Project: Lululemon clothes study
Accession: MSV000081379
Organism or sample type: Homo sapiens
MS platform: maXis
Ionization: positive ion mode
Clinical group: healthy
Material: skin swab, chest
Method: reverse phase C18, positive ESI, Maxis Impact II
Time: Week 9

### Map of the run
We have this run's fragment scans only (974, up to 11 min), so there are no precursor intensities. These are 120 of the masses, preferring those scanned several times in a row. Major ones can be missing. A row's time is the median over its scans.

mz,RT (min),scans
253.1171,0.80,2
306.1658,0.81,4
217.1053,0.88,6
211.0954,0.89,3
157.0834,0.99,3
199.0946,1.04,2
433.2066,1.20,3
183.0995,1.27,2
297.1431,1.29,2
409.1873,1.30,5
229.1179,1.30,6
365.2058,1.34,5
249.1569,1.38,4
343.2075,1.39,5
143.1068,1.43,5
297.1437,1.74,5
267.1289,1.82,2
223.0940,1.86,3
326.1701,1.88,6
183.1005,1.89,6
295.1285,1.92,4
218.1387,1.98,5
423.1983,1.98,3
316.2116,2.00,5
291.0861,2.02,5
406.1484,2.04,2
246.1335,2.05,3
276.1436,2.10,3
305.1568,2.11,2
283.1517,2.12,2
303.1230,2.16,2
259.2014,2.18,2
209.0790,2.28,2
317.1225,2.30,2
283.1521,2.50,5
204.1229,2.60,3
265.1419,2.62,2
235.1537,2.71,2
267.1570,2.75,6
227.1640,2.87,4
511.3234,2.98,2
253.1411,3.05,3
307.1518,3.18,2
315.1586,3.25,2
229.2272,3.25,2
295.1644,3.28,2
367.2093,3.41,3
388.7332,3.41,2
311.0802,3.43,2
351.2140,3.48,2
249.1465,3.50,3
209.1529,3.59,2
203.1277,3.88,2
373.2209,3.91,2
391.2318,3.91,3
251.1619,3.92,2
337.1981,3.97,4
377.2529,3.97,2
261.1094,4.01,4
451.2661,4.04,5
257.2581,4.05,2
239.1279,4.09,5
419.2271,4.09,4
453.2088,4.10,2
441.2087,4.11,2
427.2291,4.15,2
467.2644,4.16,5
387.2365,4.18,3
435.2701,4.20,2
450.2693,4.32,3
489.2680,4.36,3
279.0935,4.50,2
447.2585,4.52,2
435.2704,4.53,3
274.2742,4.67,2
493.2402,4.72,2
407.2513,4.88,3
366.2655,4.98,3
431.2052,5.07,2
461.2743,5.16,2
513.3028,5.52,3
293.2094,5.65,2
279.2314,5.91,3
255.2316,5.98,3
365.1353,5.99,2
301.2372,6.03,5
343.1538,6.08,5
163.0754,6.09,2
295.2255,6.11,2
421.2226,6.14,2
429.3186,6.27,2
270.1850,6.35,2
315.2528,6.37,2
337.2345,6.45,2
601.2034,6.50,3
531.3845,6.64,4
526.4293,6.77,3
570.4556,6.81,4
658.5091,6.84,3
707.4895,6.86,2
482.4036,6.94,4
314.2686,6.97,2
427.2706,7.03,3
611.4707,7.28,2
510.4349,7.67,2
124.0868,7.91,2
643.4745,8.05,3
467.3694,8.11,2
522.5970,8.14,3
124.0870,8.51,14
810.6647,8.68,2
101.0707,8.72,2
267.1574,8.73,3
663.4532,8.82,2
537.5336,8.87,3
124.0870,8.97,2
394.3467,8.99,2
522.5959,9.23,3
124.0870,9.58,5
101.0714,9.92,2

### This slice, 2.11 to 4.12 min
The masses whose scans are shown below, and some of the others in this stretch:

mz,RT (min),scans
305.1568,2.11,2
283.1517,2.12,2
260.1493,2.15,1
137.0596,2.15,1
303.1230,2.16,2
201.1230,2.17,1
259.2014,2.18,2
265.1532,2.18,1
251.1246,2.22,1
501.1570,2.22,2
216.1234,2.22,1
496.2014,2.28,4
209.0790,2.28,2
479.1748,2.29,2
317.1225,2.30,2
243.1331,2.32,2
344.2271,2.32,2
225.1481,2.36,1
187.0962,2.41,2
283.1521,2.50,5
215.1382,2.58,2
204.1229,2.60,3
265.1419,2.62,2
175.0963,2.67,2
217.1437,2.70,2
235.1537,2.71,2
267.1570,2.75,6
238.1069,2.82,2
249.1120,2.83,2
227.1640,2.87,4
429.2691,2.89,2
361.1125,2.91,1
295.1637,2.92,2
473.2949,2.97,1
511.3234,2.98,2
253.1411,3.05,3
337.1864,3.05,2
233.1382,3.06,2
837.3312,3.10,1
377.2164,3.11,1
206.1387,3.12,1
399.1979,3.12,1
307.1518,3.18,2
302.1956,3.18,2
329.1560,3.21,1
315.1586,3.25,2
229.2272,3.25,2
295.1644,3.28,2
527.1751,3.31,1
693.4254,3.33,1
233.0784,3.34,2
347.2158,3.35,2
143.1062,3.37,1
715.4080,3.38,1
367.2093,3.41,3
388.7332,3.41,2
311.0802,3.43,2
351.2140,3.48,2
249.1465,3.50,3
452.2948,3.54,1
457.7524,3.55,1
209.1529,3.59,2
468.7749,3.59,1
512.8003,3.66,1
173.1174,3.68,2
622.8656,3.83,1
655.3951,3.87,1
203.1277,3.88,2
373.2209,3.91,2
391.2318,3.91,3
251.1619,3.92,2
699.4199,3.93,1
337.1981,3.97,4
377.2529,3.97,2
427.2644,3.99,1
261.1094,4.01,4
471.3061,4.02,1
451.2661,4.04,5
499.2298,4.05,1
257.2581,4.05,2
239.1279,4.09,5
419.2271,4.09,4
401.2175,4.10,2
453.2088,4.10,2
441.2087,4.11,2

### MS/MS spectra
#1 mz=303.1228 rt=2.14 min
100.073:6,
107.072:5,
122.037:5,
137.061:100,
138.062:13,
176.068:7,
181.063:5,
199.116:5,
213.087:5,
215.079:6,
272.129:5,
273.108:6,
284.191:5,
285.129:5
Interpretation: Tentative composition C17H19O5+. Estimated probability 0.59.
Peak assignments: 137.061: C8H9O2+ (loss of C9H10O3); 107.072: C4H11O3+ (loss of C13H8O2)

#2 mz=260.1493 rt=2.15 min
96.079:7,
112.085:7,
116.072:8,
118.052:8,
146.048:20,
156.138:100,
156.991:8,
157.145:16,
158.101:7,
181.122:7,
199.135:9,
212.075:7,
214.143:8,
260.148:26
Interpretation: Tentative composition C12H22NO5+. Estimated probability 0.83.
Peak assignments: 260.148: C12H22NO5+ precursor; 214.143: C11H20NO3+ (loss of CH2O2); 181.122: C11H17O2+ (loss of CH5NO3); 156.138: C9H18NO+ (loss of C3H4O4); 116.072: C5H10NO2+ (loss of C7H12O3); 96.079: C6H10N+ (loss of C6H12O5)

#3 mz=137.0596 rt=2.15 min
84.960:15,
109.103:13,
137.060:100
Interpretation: Tentative composition C8H9O2+. A better scan would help confirm this.

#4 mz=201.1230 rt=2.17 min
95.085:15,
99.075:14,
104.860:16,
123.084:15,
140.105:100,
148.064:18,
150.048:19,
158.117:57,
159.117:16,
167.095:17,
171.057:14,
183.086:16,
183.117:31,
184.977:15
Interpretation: The ion is C9H17N2O3+. A better scan would help confirm this.

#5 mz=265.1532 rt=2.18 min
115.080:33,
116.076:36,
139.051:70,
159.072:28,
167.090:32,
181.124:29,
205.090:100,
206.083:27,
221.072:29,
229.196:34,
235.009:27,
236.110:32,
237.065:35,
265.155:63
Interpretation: Tentative composition C14H21N2O3+. A better scan would help confirm this. Some main peaks are unassigned, so the spectrum may be mixed.

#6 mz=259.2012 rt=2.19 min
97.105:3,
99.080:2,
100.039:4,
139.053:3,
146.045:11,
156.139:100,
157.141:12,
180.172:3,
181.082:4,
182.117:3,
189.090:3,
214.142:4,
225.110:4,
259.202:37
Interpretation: C13H27N2O3+; most likely C13H26N2O3 as [M+H]+. No structure assigned. A better scan would help confirm this. Estimated probability 0.77.
Peak assignments: 259.202: C13H27N2O3+ precursor; 156.139: C9H18NO+ (loss of C4H9NO2)

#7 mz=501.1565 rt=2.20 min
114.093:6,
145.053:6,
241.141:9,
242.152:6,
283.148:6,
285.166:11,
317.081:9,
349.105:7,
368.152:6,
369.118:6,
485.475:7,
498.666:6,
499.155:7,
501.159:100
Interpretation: [M+Na]+ of C20H30O13; a weak lead is Kelampayoside A, COc1cc(OC2OC(COC3OCC(O)(CO)C3O)C(O)C(O)C2O)cc(OC)c1OC or something close to it. This ion alone may not settle the call. Estimated probability 0.62.
Peak assignments: 317.081: C11H18NaO9+ (loss of C9H12O4); 285.166: C13H26NaO5+

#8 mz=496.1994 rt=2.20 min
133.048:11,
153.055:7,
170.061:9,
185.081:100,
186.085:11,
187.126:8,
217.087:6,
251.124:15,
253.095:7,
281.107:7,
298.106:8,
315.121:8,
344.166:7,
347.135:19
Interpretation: Comes out with scan 7, and together they fit one molecule, C20H30O13, as [M+Na]+ there and [M+NH4]+ here. The ion is then C20H34NO13+.
Peak assignments: 347.135: C15H23O9+ (loss of C5H11NO4); 315.121: C18H19O5+; 217.087: C13H13O3+; 185.081: C9H13O4+; 170.061: C11H8NO+; 153.055: C8H9O3+

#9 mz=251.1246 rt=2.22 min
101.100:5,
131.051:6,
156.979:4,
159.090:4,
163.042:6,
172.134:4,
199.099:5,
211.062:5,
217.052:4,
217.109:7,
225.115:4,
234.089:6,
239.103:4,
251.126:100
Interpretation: Tentative composition C12H20NaO4+. A better scan would help confirm this.

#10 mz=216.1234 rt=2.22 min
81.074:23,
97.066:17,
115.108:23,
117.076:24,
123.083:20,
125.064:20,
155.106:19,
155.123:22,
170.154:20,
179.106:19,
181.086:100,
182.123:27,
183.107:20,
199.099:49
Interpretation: The ion is C10H18NO4+.

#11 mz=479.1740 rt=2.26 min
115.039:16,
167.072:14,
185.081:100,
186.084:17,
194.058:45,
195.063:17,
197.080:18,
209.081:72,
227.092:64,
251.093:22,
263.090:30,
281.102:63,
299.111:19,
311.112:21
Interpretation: Comes out with scan 7, and the two masses fit one molecule, C20H30O13, as [M+Na]+ there and [M+H]+ here. Likely Kelampayoside A, COc1cc(OC2OC(COC3OCC(O)(CO)C3O)C(O)C(O)C2O)cc(OC)c1OC or a close isomer (C20H30O13, [M+H]+). Estimated probability 0.87. Likely class: Organooxygen compounds.
Candidates for C20H30O13 [M+H]+, with the chance of each: 24% Kelampayoside A, COc1cc(OC2OC(COC3OCC(O)(CO)C3O)C(O)C(O)C2O)cc(OC)c1OC; 3% COc1cc(OC2OC(COC3OCC(O)C(O)C3O)C(O)C(O)C2O)cc(OC)c1OC; 73% not listed
Peak assignments: 311.112: C15H19O7+ (loss of C5H12O6); 299.111: C14H19O7+ (loss of C6H12O6); 281.102: C14H17O6+ (loss of C6H14O7); 263.090: C14H15O5+; 251.093: C13H15O5+; 227.092: C11H15O5+; 209.081: C11H13O4+; 197.080: C10H13O4+; 185.081: C9H13O4+; 115.039: C5H7O3+

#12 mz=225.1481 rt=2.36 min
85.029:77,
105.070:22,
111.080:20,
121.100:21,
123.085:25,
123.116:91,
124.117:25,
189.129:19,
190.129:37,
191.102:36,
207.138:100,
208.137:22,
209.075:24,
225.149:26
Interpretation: The ion is C13H21O3+. Estimated probability 0.96.
Peak assignments: 225.149: C13H21O3+ precursor; 207.138: C13H19O2+ (loss of H2O); 189.129: C13H17O+ (loss of 2 H2O); 123.116: C9H15+ (loss of C4H6O3); 121.100: C9H13+ (loss of C4H8O3); 111.080: C7H11O+ (loss of C6H10O2); 105.070: C8H9+ (loss of C5H12O3); 85.029: C4H5O2+ (loss of C9H16O)

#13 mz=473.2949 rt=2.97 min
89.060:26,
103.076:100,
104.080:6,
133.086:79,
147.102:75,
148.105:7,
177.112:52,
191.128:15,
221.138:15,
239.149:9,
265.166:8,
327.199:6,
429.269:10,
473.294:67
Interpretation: The ion is C21H45O11+. Estimated probability 1.00. Likely class: Organooxygen compounds.
Peak assignments: 473.294: C21H45O11+ precursor; 429.269: C19H41O10+ (loss of C2H4O); 327.199: C14H31O8+ (loss of C7H14O3); 265.166: C12H25O6+; 239.149: C10H23O6+; 221.138: C10H21O5+; 191.128: C9H19O4+; 177.112: C8H17O4+; 147.102: C7H15O3+; 133.086: C6H13O3+; 103.076: C5H11O2+; 89.060: C4H9O2+

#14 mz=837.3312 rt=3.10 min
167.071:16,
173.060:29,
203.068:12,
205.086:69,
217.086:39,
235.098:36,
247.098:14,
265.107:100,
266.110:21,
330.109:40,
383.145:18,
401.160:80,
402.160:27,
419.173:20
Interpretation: The ion is C44H53O16+. Estimated probability 1.00.
Peak assignments: 401.160: C22H25O7+; 265.107: C14H17O5+; 247.098: C14H15O4+; 235.098: C13H15O4+; 217.086: C13H13O3+; 205.086: C12H13O3+; 203.068: C12H11O3+; 173.060: C11H9O2+; 167.071: C9H11O3+

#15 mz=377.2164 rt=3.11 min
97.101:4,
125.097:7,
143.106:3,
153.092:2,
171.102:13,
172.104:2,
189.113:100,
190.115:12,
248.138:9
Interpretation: The ion is C18H33O8+. Estimated probability 1.00. Likely class: Fatty Acyls.
Peak assignments: 189.113: C9H17O4+ (loss of C9H16O4); 171.102: C9H15O3+; 125.097: C8H13O+; 97.101: C7H13+

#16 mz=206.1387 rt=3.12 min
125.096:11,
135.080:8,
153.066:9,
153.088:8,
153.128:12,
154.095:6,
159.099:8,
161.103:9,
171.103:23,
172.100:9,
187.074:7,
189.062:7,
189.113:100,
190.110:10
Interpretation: [M+NH4]+ of C9H16O4; best candidate, uncertain: Azelaic acid, O=C(O)CCCCCCCC(=O)O. A better scan would help confirm this. Estimated probability 0.62.
Candidates for C9H16O4 [M+NH4]+, with the chance of each: 62% Azelaic acid, O=C(O)CCCCCCCC(=O)O; 3% Nonate, CCCCCC(CC(=O)O)C(=O)O; 35% not listed
Peak assignments: 189.113: C9H17O4+ (loss of NH3); 171.103: C9H15O3+ (loss of H2O + NH3); 135.080: C9H11O+; 125.096: C8H13O+

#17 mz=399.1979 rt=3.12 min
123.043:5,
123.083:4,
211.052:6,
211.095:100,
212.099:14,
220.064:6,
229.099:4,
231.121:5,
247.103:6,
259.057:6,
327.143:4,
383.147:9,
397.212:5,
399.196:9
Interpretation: Comes out with scan 16, and together they fit one molecule, C9H16O4, as [M+NH4]+ there and [2M+Na]+ here. That would make the ion C18H32NaO8+.

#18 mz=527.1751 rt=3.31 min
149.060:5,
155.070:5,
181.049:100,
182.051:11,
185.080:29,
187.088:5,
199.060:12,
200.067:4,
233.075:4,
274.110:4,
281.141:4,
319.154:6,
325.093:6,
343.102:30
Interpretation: C24H31O13+; most likely C24H30O13 as [M+H]+. No structure assigned. Estimated probability 0.94.
Candidates for C24H30O13 [M+H]+, with the chance of each: 20% COc1cc(C(=O)OCC2OC(Oc3cc(OC)c(OC)c(OC)c3)C(O)C(O)C2O)cc(OC)c1O; 80% not listed
Peak assignments: 343.102: C15H19O9+ (loss of C9H12O4); 325.093: C15H17O8+; 319.154: C18H23O5+; 281.141: C15H21O5+; 199.060: C9H11O5+; 185.080: C9H13O4+; 181.049: C9H9O4+; 155.070: C8H11O3+; 149.060: C9H9O2+

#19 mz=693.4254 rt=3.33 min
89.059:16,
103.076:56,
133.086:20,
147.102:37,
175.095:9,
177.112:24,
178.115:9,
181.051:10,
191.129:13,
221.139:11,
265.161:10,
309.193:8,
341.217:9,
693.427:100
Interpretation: [M+H]+ of C31H64O16, probably COCCOCCOCCOCCOCCOCCOCCOCCOCCOCCOCCOCCOCCOCCOCCO. Estimated probability 0.71.
Candidates for C31H64O16 [M+H]+, with the chance of each: 71% COCCOCCOCCOCCOCCOCCOCCOCCOCCOCCOCCOCCOCCOCCOCCO; 29% not listed
Peak assignments: 693.427: C31H65O16+ precursor; 341.217: C15H33O8+; 309.193: C14H29O7+; 265.161: C19H21O+; 221.139: C10H21O5+; 191.129: C9H19O4+ (piece *CCOCCOCCOCCOC); 181.051: C9H9O4+; 177.112: C8H17O4+; 175.095: C8H15O4+; 147.102: C7H15O3+ (piece *CCOCCOCCOC); 133.086: C6H13O3+; 103.076: C5H11O2+ (piece *CCOCCOC); 89.059: C4H9O2+

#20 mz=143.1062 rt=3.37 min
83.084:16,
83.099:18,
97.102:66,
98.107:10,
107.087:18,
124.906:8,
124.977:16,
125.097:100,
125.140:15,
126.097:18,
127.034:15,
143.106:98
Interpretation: C8H15O2+; most likely C8H14O2 as [M+H]+. No structure assigned. Estimated probability 0.96. Likely class: Lactones.
Candidates for C8H14O2 [M+H]+, with the chance of each: 21% CCCC1CCCC(=O)O1; 12% gamma-Octanolactone, CCCCC1CCC(=O)O1; 67% not listed
Peak assignments: 143.106: C8H15O2+ precursor; 125.097: C8H13O+ (loss of H2O); 107.087: C8H11+ (loss of 2 H2O); 97.102: C7H13+ (loss of CH2O2); 83.084: C6H11+ (loss of C2H4O2)

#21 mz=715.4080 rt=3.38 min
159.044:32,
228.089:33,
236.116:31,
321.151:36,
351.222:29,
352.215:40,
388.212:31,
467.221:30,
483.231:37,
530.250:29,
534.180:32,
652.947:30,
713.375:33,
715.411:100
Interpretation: Elutes with scan 19, and together they fit one molecule, C31H64O16, as [M+H]+ there and [M+Na]+ here. The ion is then C31H64NaO16+.

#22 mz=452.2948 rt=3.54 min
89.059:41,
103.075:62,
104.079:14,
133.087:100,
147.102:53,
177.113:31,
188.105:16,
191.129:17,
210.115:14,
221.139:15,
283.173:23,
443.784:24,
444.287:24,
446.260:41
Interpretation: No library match. No confident formula. Fragments with one fitting formula: 89.059 C4H9O2+.

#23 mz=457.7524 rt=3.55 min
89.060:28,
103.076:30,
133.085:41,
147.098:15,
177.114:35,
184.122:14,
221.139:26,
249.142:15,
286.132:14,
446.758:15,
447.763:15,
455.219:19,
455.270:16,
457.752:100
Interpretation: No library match. No confident formula. Fragments with one fitting formula: 89.060 C4H9O2+.

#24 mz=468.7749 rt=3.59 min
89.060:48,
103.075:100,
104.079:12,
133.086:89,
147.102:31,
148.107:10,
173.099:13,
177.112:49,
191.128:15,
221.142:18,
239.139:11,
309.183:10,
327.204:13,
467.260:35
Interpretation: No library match. No confident formula. Fragments with one fitting formula: 89.060 C4H9O2+.

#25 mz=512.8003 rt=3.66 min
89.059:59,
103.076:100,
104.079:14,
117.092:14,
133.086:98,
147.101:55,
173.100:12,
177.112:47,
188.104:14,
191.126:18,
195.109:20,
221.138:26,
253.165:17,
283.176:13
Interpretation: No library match. No confident formula. Fragments with one fitting formula: 89.059 C4H9O2+.

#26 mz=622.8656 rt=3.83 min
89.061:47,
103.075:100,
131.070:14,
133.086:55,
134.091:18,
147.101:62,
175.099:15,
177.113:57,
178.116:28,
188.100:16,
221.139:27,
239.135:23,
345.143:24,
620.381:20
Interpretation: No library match. No confident formula. Fragments with one fitting formula: 89.061 C4H9O2+.

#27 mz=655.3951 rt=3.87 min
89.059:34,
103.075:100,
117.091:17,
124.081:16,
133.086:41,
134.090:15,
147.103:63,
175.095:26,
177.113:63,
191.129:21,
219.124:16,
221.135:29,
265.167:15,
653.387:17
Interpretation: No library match. No confident formula. Fragments with one fitting formula: 89.059 C4H9O2+.

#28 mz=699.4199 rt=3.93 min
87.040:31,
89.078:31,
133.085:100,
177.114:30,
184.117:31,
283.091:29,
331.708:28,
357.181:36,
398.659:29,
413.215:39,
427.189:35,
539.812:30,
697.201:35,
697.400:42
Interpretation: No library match. No confident formula.

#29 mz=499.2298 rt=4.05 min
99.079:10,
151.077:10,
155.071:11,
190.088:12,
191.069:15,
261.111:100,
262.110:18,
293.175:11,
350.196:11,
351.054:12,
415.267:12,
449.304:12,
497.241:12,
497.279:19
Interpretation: C26H36NaO8+; most likely C13H18O4 as [2M+Na]+. No structure assigned. Estimated probability 0.93. Likely class: Benzene and substituted derivatives. This ion alone may not settle the call.
Peak assignments: 155.071: C8H11O3+; 151.077: C9H11O2+; 99.079: C6H11O+

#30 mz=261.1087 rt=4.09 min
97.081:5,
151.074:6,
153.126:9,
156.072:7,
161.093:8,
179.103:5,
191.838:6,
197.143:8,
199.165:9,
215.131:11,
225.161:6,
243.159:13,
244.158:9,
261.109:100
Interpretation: Appears at about the same time as scan 29, and together they fit one molecule, C13H18O4, as [2M+Na]+ there and [M+Na]+ here. The ion is then C13H18NaO4+.

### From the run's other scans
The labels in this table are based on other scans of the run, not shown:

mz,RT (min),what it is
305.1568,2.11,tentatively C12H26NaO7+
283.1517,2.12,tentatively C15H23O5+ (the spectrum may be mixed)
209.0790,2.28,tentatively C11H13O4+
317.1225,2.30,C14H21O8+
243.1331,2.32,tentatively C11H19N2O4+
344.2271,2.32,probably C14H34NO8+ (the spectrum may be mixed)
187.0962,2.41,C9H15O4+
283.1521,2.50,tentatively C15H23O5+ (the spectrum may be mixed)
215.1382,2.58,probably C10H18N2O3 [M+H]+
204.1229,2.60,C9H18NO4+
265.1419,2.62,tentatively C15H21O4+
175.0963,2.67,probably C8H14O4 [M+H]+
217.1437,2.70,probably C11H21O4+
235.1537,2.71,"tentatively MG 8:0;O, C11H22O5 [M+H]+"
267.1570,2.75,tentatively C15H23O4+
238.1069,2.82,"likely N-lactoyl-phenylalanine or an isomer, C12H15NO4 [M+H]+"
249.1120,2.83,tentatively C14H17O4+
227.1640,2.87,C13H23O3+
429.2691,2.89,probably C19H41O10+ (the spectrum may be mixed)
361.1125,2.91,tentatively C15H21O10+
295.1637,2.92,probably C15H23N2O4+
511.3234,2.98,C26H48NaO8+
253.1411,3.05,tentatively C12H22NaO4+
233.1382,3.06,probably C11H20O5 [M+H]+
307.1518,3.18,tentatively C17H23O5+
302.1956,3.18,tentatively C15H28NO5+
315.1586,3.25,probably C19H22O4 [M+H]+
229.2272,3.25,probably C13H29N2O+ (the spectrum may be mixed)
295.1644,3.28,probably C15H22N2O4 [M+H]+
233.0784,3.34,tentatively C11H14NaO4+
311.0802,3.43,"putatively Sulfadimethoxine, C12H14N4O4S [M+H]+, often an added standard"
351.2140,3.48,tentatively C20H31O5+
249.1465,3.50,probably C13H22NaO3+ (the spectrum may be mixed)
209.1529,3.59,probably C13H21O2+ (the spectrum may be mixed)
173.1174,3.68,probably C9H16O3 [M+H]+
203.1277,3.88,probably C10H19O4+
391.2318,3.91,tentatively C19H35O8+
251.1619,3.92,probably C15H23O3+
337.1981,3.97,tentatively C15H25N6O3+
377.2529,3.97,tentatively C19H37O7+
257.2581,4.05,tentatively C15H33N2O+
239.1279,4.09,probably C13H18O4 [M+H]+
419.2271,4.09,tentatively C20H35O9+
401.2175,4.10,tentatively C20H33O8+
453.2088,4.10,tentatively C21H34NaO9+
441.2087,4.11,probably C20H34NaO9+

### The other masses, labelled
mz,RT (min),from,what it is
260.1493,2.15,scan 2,tentatively C12H22NO5+
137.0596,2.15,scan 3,tentatively C8H9O2+
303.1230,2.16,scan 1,tentatively C17H19O5+
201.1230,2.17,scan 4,probably C9H17N2O3+
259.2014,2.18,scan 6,probably C13H26N2O3 [M+H]+
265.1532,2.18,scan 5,tentatively C14H21N2O3+ (the spectrum may be mixed)
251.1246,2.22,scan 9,tentatively C12H20NaO4+
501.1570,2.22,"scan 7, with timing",probably [M+Na]+ of the molecule that gives 479.1748 (likely Kelampayoside A or an isomer)
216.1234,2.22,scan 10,probably C10H18NO4+
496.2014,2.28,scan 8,tentatively C20H34NO13+
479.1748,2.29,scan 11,"likely Kelampayoside A or an isomer, C20H30O13 [M+H]+"
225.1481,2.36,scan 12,C13H21O3+
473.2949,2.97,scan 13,C21H45O11+
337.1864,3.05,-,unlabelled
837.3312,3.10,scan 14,C44H53O16+
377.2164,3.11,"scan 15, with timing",probably [2M+H]+ of the molecule that gives 206.1387 (tentatively Azelaic acid)
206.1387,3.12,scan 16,"tentatively Azelaic acid, C9H16O4 [M+NH4]+"
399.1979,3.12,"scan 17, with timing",probably [2M+Na]+ of the molecule that gives 206.1387 (tentatively Azelaic acid)
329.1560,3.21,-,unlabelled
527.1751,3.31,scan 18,probably C24H30O13 [M+H]+
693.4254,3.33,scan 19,"likely COCCOCCOCCOCCOCCOCCOCCOCCOCCOCCOCCOCCOCCOCCOCCO, C31H64O16 [M+H]+, usually a lab contaminant"
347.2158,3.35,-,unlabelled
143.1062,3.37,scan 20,probably C8H14O2 [M+H]+
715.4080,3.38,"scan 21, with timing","probably [M+Na]+ of the molecule that gives 693.4254 (C31H64O16), usually a lab contaminant"
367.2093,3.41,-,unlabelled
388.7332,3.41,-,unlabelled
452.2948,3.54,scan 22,unlabelled
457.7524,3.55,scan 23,unlabelled
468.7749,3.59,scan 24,unlabelled
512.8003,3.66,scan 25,unlabelled
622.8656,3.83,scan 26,unlabelled
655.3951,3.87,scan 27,unlabelled
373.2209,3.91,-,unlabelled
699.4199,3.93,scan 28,unlabelled
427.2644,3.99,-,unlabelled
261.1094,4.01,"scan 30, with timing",probably [M+Na]+ of the molecule that gives 239.1279 (C13H18O4)
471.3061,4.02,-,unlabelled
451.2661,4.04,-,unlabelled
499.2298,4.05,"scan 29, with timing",probably [2M+Na]+ of the molecule that gives 239.1279 (C13H18O4)

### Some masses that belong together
- At 2.29 min, 2 masses probably come from one molecule, likely Kelampayoside A or an isomer (C20H30O13): 479.1748 [M+H]+ and 501.1570 [M+Na]+.
- At 3.12 min, 3 masses probably come from one molecule, tentatively Azelaic acid (C9H16O4): 206.1387 [M+NH4]+, 377.2164 [2M+H]+ and 399.1979 [2M+Na]+.
- At 3.33 min, 2 masses probably come from one molecule, likely COCCOCCOCCOCCOCCOCCOCCOCCOCCOCCOCCOCCOCCOCCOCCO (C31H64O16), usually a lab contaminant: 693.4254 [M+H]+ and 715.4080 [M+Na]+.
- At 4.09 min, 3 masses probably come from one molecule, C13H18O4: 239.1279 [M+H]+, 261.1094 [M+Na]+ and 499.2298 [2M+Na]+.